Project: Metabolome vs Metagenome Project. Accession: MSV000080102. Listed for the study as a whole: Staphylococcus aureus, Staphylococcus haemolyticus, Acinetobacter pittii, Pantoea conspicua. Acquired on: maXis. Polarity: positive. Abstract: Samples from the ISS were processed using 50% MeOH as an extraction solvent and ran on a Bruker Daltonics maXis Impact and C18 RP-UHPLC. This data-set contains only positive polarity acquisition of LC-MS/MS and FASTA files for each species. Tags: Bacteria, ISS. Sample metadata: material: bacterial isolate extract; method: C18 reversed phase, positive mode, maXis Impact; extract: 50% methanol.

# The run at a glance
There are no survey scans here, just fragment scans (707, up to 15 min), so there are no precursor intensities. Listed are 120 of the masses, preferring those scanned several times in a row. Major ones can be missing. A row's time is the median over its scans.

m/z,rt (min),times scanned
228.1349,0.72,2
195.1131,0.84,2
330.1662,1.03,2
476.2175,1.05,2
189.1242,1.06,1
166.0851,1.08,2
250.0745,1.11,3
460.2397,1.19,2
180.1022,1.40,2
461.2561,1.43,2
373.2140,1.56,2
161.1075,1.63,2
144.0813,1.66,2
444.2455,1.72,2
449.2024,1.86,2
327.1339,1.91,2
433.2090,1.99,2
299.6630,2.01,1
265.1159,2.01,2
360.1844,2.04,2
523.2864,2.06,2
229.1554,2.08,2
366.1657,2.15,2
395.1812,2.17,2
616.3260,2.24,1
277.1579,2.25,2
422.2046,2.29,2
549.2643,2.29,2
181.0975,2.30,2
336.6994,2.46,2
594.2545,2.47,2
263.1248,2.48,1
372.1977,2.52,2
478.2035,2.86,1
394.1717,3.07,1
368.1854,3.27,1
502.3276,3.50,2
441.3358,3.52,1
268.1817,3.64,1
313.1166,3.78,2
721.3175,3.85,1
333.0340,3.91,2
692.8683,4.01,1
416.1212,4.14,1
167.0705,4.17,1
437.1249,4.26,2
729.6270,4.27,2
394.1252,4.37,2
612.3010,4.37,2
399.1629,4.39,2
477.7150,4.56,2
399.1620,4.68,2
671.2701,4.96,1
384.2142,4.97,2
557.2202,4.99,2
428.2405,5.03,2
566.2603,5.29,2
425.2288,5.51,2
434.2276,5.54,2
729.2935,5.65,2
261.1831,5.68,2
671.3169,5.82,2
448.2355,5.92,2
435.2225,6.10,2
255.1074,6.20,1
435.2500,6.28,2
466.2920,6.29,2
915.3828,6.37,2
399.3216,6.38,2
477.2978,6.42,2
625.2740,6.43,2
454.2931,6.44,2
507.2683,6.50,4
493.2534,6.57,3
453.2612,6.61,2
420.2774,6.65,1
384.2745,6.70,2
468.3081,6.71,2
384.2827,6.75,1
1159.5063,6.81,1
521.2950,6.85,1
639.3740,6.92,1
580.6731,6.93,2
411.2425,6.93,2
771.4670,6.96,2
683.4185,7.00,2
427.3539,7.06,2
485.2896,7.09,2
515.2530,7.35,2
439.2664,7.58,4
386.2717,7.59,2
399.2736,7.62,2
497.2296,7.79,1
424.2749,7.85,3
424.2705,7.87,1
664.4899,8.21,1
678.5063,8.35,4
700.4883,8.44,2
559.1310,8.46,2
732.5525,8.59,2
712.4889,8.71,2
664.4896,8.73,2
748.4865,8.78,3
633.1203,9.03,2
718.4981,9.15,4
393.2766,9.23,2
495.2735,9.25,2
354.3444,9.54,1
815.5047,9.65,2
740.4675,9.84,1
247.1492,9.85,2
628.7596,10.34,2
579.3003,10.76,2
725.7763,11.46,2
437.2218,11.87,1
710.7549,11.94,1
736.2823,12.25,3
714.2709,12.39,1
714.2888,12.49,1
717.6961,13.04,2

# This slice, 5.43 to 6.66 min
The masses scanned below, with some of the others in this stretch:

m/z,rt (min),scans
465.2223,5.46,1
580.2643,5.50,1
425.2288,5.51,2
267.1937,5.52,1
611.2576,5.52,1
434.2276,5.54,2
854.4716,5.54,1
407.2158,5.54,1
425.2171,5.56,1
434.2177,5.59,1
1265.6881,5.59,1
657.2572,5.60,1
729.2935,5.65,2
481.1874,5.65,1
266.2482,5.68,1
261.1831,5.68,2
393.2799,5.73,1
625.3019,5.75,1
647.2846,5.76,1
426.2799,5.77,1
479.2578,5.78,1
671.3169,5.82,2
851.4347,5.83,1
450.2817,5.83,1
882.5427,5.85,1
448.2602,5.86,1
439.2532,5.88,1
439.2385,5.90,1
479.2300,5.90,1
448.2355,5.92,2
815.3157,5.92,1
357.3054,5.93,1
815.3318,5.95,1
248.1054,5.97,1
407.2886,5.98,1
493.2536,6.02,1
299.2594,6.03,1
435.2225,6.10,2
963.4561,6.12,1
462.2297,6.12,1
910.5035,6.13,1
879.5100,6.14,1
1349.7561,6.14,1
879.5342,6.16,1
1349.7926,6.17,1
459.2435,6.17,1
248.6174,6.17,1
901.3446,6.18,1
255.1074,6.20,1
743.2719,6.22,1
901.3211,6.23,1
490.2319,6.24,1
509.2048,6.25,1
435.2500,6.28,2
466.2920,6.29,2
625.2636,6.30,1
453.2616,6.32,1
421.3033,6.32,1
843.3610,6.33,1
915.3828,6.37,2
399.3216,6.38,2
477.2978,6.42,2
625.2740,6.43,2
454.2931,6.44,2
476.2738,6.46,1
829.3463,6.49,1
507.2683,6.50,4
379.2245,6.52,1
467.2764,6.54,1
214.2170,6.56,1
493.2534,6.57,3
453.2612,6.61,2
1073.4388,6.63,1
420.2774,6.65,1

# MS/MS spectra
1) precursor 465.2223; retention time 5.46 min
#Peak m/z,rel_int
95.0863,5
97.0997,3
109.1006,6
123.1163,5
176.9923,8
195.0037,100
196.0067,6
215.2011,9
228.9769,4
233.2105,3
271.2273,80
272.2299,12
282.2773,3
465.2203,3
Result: C19H39NaO9P+; most likely C19H39O9P as [M+Na]+. No structure assigned. Class: Glycerophospholipids.
Peak formulas, by exact mass: m/z 465.2203 precursor | m/z 271.2273 C16H31O3+ | m/z 215.2011 C13H27O2+ | m/z 195.0037 C3H9NaO6P+ | m/z 176.9923 C3H7NaO5P+ | m/z 123.1163 C9H15+ | m/z 109.1006 C8H13+ | m/z 95.0863 C7H11+

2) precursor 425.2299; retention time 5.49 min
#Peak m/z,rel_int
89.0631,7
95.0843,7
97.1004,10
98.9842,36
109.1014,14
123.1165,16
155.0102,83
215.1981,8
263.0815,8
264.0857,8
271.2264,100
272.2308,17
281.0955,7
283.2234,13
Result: Tentative composition C19H38O8P+.
Peak formulas, by exact mass: m/z 271.2264 C16H31O3+ | m/z 155.0102 C3H8O5P+ | m/z 123.1165 C9H15+ | m/z 109.1014 C8H13+ | m/z 98.9842 H4O4P+ | m/z 97.1004 C7H13+

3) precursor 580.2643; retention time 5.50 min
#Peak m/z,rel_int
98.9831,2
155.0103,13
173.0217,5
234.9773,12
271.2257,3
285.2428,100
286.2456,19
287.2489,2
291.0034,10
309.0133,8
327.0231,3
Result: The ion is C22H48NO12P2+.
Peak formulas, by exact mass: m/z 309.0133 C6H15O10P2+ | m/z 285.2428 C17H33O3+ | m/z 234.9773 C3H9O8P2+ | m/z 173.0217 C3H10O6P+ | m/z 155.0103 C3H8O5P+

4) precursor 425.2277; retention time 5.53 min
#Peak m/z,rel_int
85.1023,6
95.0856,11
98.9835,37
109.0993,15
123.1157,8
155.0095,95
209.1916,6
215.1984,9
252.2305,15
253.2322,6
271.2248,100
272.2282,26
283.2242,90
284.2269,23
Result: Tentative composition C19H38O8P+.
Peak formulas, by exact mass: m/z 271.2248 C16H31O3+ | m/z 155.0095 C3H8O5P+ | m/z 123.1157 C9H15+ | m/z 98.9835 H4O4P+ | m/z 95.0856 C7H11+

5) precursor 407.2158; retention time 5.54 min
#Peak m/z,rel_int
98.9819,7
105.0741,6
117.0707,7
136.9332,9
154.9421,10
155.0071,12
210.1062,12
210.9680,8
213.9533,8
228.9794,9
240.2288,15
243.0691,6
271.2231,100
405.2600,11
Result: Small ions: 117.0707 C9H9+.

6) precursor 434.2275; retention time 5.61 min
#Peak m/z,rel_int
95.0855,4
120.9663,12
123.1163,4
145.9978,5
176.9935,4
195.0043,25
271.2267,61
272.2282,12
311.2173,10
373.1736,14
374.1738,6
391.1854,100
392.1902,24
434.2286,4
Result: Likely the lipid LPE 13:0 (C18H38NO7P, [M+Na]+).
Peak formulas, by exact mass: m/z 434.2286 precursor | m/z 391.1854 C16H33NaO7P+ | m/z 373.1736 C16H31NaO6P+ | m/z 311.2173 C16H32NaO4+ | m/z 271.2267 C16H31O3+ | m/z 145.9978 C2H6NNaO3P+ | m/z 123.1163 C9H15+

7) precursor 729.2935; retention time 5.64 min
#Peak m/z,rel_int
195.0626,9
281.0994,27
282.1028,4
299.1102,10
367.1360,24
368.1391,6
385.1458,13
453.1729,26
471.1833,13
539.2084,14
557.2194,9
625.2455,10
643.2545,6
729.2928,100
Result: C32H50NaO17+; most likely C32H50O17 as [M+Na]+. No structure assigned.
Peak formulas, by exact mass: m/z 729.2928 precursor | m/z 643.2545 C28H44NaO15+ | m/z 385.1458 C16H26NaO9+ | m/z 299.1102 C12H20NaO7+ | m/z 281.0994 C12H18NaO6+ | m/z 195.0626 C8H12NaO4+
Candidates for C32H50O17 [M+Na]+, with the chance of each: CC(O)CC(=O)OC(C)CC(=O)OC(C)CC(=O)OC(C)CC(=O)OC(C)CC(=O)OC(C)CC(=O)OC(C)CC(=O)OC(C)CC(=O)O (in silico): 23% | none of these: 77%

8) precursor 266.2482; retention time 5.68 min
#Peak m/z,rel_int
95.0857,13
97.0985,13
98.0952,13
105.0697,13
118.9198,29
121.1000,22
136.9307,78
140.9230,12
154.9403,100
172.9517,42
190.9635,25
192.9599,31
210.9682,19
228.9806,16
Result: Small ions: 95.0857 C7H11+.

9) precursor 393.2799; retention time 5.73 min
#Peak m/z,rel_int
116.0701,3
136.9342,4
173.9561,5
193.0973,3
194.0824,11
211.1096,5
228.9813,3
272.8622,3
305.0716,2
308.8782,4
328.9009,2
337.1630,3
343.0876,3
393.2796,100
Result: Small ions: 116.0701 C5H10NO2+.

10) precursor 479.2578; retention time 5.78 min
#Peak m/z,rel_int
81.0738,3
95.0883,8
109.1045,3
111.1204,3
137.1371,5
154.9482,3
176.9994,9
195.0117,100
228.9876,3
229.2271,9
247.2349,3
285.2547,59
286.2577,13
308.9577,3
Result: Candidate ion formulas, none certain: C25H39N2O5S+, score 0.10.

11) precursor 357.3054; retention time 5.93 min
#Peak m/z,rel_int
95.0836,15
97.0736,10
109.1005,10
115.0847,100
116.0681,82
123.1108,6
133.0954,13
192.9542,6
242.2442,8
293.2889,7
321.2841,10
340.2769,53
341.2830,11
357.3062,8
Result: Losses from the precursor: NH3 to 340.2769. Small ions: 109.1005 C8H13+.

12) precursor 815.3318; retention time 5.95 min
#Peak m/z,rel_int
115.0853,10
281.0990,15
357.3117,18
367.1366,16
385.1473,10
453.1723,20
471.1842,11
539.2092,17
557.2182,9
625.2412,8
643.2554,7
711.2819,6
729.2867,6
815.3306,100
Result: [M+Na]+ of C36H56O19, probably CC(O)CC(=O)OC(C)CC(=O)OC(C)CC(=O)OC(C)CC(=O)OC(C)CC(=O)OC(C)CC(=O)OC(C)CC(=O)OC(C)CC(=O)OC(C)CC(=O)O. Class: Carboxylic acids and derivatives.
Peak formulas, by exact mass: m/z 815.3306 precursor | m/z 557.2182 C24H38NaO13+ | m/z 357.3117 C23H42NaO+ | m/z 281.0990 C12H18NaO6+
Candidates for C36H56O19 [M+Na]+, with the chance of each: CC(O)CC(=O)OC(C)CC(=O)OC(C)CC(=O)OC(C)CC(=O)OC(C)CC(=O)OC(C)CC(=O)OC(C)CC(=O)OC(C)CC(=O)OC(C)CC(=O)O: 73% | none of these: 27%

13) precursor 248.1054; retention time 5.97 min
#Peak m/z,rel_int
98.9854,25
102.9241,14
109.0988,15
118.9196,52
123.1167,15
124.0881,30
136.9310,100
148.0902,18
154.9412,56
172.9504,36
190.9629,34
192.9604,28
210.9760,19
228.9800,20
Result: Small ions: 123.1167 C9H15+.

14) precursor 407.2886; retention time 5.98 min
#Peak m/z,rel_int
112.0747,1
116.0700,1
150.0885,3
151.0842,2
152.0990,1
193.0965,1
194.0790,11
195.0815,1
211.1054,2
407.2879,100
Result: C21H40N2NaO4+; most likely C21H40N2O4 as [M+Na]+. No structure assigned.
Peak formulas, by exact mass: m/z 407.2879 precursor | m/z 211.1054 C8H16N2NaO3+ | m/z 194.0790 C8H13NNaO3+ | m/z 193.0965 C10H13N2O2+ | m/z 151.0842 C6H12N2NaO+ | m/z 150.0885 C7H13NNaO+ | m/z 116.0700 C5H10NO2+ | m/z 112.0747 C6H10NO+

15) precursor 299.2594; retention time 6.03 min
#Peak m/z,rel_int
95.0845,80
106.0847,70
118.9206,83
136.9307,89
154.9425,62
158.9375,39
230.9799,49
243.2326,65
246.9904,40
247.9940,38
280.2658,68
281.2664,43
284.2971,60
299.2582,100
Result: Tentative composition C18H35O3+. This scan alone may not settle the call. Some main peaks are unassigned, so the spectrum may be mixed.

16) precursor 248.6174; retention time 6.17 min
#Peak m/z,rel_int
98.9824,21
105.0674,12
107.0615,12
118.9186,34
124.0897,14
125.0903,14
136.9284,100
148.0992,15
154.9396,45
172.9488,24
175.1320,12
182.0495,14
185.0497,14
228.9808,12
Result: No annotation.

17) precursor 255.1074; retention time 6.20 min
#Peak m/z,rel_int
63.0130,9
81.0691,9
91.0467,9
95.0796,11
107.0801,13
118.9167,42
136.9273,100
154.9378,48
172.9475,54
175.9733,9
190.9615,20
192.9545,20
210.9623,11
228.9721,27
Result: No confident match or formula.

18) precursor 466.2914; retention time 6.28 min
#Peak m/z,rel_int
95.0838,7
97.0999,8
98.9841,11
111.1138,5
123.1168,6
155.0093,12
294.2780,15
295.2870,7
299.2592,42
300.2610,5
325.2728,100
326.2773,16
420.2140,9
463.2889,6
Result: LPE 17:1, C22H44NO7P, [M+H]+; lysophosphatidylethanolamine by its class-specific fragments.
Peak formulas, by exact mass: m/z 325.2728 C20H37O3+ | m/z 299.2592 C18H35O3+ | m/z 294.2780 C19H36NO+ | m/z 155.0093 C3H8O5P+ | m/z 123.1168 C9H15+ | m/z 98.9841 H4O4P+

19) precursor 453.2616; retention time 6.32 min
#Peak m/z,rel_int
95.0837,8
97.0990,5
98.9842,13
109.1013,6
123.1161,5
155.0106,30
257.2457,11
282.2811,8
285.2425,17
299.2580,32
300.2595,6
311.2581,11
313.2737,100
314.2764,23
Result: C21H42O8P+; most likely C21H41O8P as [M+H]+. No structure assigned. Class: Glycerophospholipids.
Peak formulas, by exact mass: m/z 313.2737 C19H37O3+ | m/z 311.2581 C19H35O3+ | m/z 299.2580 C18H35O3+ | m/z 285.2425 C17H33O3+ | m/z 257.2457 C16H33O2+ | m/z 155.0106 C3H8O5P+ | m/z 123.1161 C9H15+ | m/z 109.1013 C8H13+ | m/z 98.9842 H4O4P+

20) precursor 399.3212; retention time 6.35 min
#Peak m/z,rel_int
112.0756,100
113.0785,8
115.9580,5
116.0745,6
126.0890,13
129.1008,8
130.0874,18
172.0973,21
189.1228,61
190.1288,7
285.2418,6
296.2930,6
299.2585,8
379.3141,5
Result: C22H43N2O4+; most likely C22H42N2O4 as [M+H]+. No structure assigned.
Peak formulas, by exact mass: m/z 299.2585 C18H35O3+ | m/z 296.2930 C19H38NO+ | m/z 285.2418 C17H33O3+ | m/z 189.1228 C8H17N2O3+ | m/z 172.0973 C8H14NO3+ | m/z 112.0756 C6H10NO+
Candidates for C22H42N2O4 [M+H]+, with the chance of each: CCCCCCCCCCCCCC(=O)NCCCCC(NC(C)=O)C(=O)O (in silico): 11% | CCCCCCCCCCCCCC(=O)NC(CCCCNC(C)=O)C(=O)O (in silico): 4% | none of these: 85%

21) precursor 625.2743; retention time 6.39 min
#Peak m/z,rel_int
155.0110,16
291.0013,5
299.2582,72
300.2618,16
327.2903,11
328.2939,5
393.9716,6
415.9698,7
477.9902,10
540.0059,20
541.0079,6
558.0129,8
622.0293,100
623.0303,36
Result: C24H51O14P2+; most likely C24H50O14P2 as [M+H]+. No structure assigned. Some main peaks are unassigned, so the spectrum may be mixed.

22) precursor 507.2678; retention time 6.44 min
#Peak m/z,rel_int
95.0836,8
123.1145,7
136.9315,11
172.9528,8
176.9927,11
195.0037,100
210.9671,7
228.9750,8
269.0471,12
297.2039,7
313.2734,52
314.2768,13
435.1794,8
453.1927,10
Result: Tentatively the lipid LPG 16:0 (C22H45O9P, [M+Na]+).
Peak formulas, by exact mass: m/z 313.2734 C19H37O3+ | m/z 195.0037 C3H9NaO6P+ | m/z 176.9927 C3H7NaO5P+

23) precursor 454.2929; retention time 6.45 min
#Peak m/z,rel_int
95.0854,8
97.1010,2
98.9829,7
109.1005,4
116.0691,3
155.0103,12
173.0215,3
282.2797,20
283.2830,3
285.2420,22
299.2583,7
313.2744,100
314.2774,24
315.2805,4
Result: Fragments are those of a lysophosphatidylethanolamine. Mass fits LPE 16:0, C21H44NO7P, as [M+H]+.
Peak formulas, by exact mass: m/z 313.2744 C19H37O3+ | m/z 299.2583 C18H35O3+ | m/z 285.2420 C17H33O3+ | m/z 282.2797 C18H36NO+ | m/z 155.0103 C3H8O5P+ | m/z 109.1005 C8H13+ | m/z 95.0854 C7H11+

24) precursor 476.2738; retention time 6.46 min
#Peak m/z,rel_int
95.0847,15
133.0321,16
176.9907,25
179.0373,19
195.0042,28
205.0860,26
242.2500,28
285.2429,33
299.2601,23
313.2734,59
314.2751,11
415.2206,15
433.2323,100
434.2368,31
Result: Elutes with scan 23, and together they fit one molecule, C21H44NO7P, as [M+H]+ there and [M+Na]+ here. Likely the lipid LPE 16:0 (C21H44NO7P, [M+Na]+).
Peak formulas, by exact mass: m/z 433.2323 C19H39NaO7P+ | m/z 415.2206 C19H37NaO6P+ | m/z 313.2734 C19H37O3+ | m/z 285.2429 C17H33O3+ | m/z 205.0860 C12H13O3+ | m/z 95.0847 C7H11+

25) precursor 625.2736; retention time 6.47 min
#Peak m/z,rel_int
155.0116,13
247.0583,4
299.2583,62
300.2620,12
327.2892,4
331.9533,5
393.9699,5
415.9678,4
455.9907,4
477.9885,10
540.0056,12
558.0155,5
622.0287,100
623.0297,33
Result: C24H51O14P2+; most likely C24H50O14P2 as [M+H]+. No structure assigned. Some main peaks are unassigned, so the spectrum may be mixed.

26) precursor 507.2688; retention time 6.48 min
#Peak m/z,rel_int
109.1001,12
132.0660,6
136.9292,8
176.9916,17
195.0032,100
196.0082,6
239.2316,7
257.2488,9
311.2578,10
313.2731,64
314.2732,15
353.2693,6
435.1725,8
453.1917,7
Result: Likely the lipid LPG 16:0 (C22H45O9P, [M+Na]+).
Peak formulas, by exact mass: m/z 435.1725 C17H33NaO9P+ | m/z 353.2693 C21H37O4+ | m/z 313.2731 C19H37O3+ | m/z 311.2578 C19H35O3+ | m/z 257.2488 C16H33O2+ | m/z 195.0032 C3H9NaO6P+ | m/z 176.9916 C3H7NaO5P+ | m/z 109.1001 C8H13+

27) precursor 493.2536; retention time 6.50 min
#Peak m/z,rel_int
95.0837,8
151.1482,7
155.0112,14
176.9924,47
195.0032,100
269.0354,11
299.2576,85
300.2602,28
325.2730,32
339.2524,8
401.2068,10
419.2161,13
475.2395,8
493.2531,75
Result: Likely the lipid LPG 15:0 (C21H43O9P, [M+Na]+).
Peak formulas, by exact mass: m/z 493.2531 precursor | m/z 419.2161 C18H37NaO7P+ | m/z 339.2524 C20H35O4+ | m/z 325.2730 C20H37O3+ | m/z 299.2576 C18H35O3+ | m/z 195.0032 C3H9NaO6P+ | m/z 176.9924 C3H7NaO5P+ | m/z 155.0112 C3H8O5P+ | m/z 151.1482 C11H19+

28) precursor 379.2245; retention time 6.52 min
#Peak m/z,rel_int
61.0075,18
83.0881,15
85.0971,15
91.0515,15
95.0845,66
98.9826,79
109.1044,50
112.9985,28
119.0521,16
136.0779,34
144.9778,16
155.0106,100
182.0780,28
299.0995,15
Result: Tentative composition C18H36O6P+. This scan alone may not settle the call. Some main peaks are unassigned, so the spectrum may be mixed.

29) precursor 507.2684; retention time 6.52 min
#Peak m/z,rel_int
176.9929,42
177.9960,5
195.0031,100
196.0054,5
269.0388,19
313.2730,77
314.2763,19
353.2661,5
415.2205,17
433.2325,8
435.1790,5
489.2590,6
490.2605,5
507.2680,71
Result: Likely the lipid LPG 16:0 (C22H45O9P, [M+Na]+).
Peak formulas, by exact mass: m/z 507.2680 precursor | m/z 489.2590 C22H43NaO8P+ | m/z 415.2205 C19H37NaO6P+ | m/z 313.2730 C19H37O3+ | m/z 195.0031 C3H9NaO6P+ | m/z 176.9929 C3H7NaO5P+

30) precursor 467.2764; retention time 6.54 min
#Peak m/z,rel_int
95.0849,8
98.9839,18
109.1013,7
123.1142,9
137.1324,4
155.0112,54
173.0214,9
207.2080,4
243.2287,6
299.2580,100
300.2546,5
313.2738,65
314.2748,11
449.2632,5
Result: Tentative composition C22H44O8P+.
Peak formulas, by exact mass: m/z 449.2632 C22H42O7P+ | m/z 313.2738 C19H37O3+ | m/z 299.2580 C18H35O3+ | m/z 173.0214 C3H10O6P+ | m/z 155.0112 C3H8O5P+ | m/z 137.1324 C10H17+ | m/z 109.1013 C8H13+ | m/z 98.9839 H4O4P+ | m/z 95.0849 C7H11+

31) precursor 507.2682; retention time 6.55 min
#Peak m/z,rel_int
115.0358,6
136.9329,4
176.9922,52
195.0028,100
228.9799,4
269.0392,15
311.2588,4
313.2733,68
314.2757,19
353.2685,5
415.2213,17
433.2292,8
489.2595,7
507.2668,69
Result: Likely the lipid LPG 16:0 (C22H45O9P, [M+Na]+).
Peak formulas, by exact mass: m/z 507.2668 precursor | m/z 489.2595 C22H43NaO8P+ | m/z 353.2685 C21H37O4+ | m/z 313.2733 C19H37O3+ | m/z 195.0028 C3H9NaO6P+ | m/z 176.9922 C3H7NaO5P+ | m/z 115.0358 C3H8NaO3+

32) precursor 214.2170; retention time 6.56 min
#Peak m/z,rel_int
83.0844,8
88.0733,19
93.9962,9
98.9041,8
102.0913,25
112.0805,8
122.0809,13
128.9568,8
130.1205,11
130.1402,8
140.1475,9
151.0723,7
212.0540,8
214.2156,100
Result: Tentative composition C13H28NO+.

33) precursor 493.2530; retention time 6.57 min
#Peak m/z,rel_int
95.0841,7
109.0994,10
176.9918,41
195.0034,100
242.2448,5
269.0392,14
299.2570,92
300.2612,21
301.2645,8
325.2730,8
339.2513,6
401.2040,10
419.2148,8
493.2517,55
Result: Likely the lipid LPG 15:0 (C21H43O9P, [M+Na]+).
Peak formulas, by exact mass: m/z 493.2517 precursor | m/z 419.2148 C18H37NaO7P+ | m/z 401.2040 C18H35NaO6P+ | m/z 325.2730 C20H37O3+ | m/z 299.2570 C18H35O3+ | m/z 269.0392 C6H15NaO8P+ | m/z 195.0034 C3H9NaO6P+ | m/z 176.9918 C3H7NaO5P+

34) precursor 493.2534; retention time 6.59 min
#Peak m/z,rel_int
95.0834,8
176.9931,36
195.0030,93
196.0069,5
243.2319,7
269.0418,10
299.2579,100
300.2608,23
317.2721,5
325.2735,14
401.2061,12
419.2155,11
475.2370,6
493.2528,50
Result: Likely the lipid LPG 15:0 (C21H43O9P, [M+Na]+).
Peak formulas, by exact mass: m/z 493.2528 precursor | m/z 419.2155 C18H37NaO7P+ | m/z 325.2735 C20H37O3+ | m/z 299.2579 C18H35O3+ | m/z 243.2319 C15H31O2+ | m/z 195.0030 C3H9NaO6P+ | m/z 176.9931 C3H7NaO5P+

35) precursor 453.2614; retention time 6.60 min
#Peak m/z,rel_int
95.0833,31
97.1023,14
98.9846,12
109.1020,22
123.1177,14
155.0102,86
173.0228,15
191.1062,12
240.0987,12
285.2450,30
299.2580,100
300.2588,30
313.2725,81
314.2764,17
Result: Tentative composition C21H42O8P+.
Peak formulas, by exact mass: m/z 313.2725 C19H37O3+ | m/z 299.2580 C18H35O3+ | m/z 240.0987 C12H16O5+• | m/z 191.1062 C12H15O2+ | m/z 155.0102 C3H8O5P+ | m/z 123.1177 C9H15+ | m/z 109.1020 C8H13+ | m/z 98.9846 H4O4P+

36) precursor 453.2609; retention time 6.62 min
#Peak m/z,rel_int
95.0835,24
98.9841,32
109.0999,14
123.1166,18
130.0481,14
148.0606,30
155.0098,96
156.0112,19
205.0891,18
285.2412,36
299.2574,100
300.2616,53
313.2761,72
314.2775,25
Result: Tentative composition C26H38NaO5+.

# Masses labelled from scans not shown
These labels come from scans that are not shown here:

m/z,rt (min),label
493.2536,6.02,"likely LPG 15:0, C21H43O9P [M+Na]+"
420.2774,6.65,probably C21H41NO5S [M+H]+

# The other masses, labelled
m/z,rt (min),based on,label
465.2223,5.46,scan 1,probably C19H39O9P [M+Na]+
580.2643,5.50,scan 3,C22H48NO12P2+
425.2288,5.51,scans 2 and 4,tentatively C19H38O8P+
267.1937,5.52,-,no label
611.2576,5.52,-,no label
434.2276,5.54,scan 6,"likely LPE 13:0, C18H38NO7P [M+Na]+"
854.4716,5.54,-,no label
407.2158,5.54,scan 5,no label
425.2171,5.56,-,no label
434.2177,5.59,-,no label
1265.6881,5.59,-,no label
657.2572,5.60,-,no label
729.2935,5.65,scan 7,probably C32H50O17 [M+Na]+
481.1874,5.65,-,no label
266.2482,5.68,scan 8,no label
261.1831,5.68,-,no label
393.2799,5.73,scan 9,no label
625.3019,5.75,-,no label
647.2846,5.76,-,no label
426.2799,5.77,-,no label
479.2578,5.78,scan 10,no label
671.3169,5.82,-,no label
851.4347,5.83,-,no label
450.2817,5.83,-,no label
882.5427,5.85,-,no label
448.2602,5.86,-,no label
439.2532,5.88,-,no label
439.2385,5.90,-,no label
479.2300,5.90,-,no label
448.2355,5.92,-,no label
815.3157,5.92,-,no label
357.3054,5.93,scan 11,no label
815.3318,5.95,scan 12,"likely CC(O)CC(=O)OC(C)CC(=O)OC(C)CC(=O)OC(C)CC(=O)OC(C)CC(=O)OC(C)CC(=O)OC(C)CC(=O)OC(C)CC(=O)OC(C)CC(=O)O, C36H56O19 [M+Na]+, usually a lab contaminant"
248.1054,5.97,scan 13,no label
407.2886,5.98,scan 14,probably C21H40N2O4 [M+Na]+
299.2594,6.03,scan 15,tentatively C18H35O3+ (the spectrum may be mixed)
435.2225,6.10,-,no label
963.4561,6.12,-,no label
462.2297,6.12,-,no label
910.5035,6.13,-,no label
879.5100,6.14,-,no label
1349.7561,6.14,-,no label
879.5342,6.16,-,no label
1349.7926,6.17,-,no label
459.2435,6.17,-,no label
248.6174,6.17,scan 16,no label
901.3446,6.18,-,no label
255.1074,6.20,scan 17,no label
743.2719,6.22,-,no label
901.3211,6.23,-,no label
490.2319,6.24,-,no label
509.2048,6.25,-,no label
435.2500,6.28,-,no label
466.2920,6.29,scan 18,"LPE 17:1, C22H44NO7P [M+H]+"
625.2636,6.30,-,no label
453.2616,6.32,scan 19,probably C21H41O8P [M+H]+
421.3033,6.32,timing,probably [M+Na]+ of the molecule that gives 399.3216 (C22H42N2O4)
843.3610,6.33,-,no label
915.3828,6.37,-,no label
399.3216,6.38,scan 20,probably C22H42N2O4 [M+H]+
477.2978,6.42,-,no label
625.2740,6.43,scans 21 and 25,probably C24H50O14P2 [M+H]+ (the spectrum may be mixed)
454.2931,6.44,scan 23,"LPE 16:0, C21H44NO7P [M+H]+"
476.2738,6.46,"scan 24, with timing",probably [M+Na]+ of the molecule that gives 454.2931 (LPE 16:0)
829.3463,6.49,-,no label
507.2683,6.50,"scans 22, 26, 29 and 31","likely LPG 16:0, C22H45O9P [M+Na]+"
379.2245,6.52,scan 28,tentatively C18H36O6P+ (the spectrum may be mixed)
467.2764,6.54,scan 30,tentatively C22H44O8P+
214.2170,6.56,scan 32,tentatively C13H28NO+
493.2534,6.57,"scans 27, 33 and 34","likely LPG 15:0, C21H43O9P [M+Na]+"
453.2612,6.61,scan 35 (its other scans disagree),tentatively C21H42O8P+
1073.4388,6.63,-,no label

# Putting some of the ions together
- At 6.38 min, 2 masses probably come from one molecule, C22H42N2O4: 399.3216 [M+H]+ and 421.3033 [M+Na]+.
- At 6.44 min, 2 masses probably come from one molecule, LPE 16:0 (C21H44NO7P): 454.2931 [M+H]+ and 476.2738 [M+Na]+.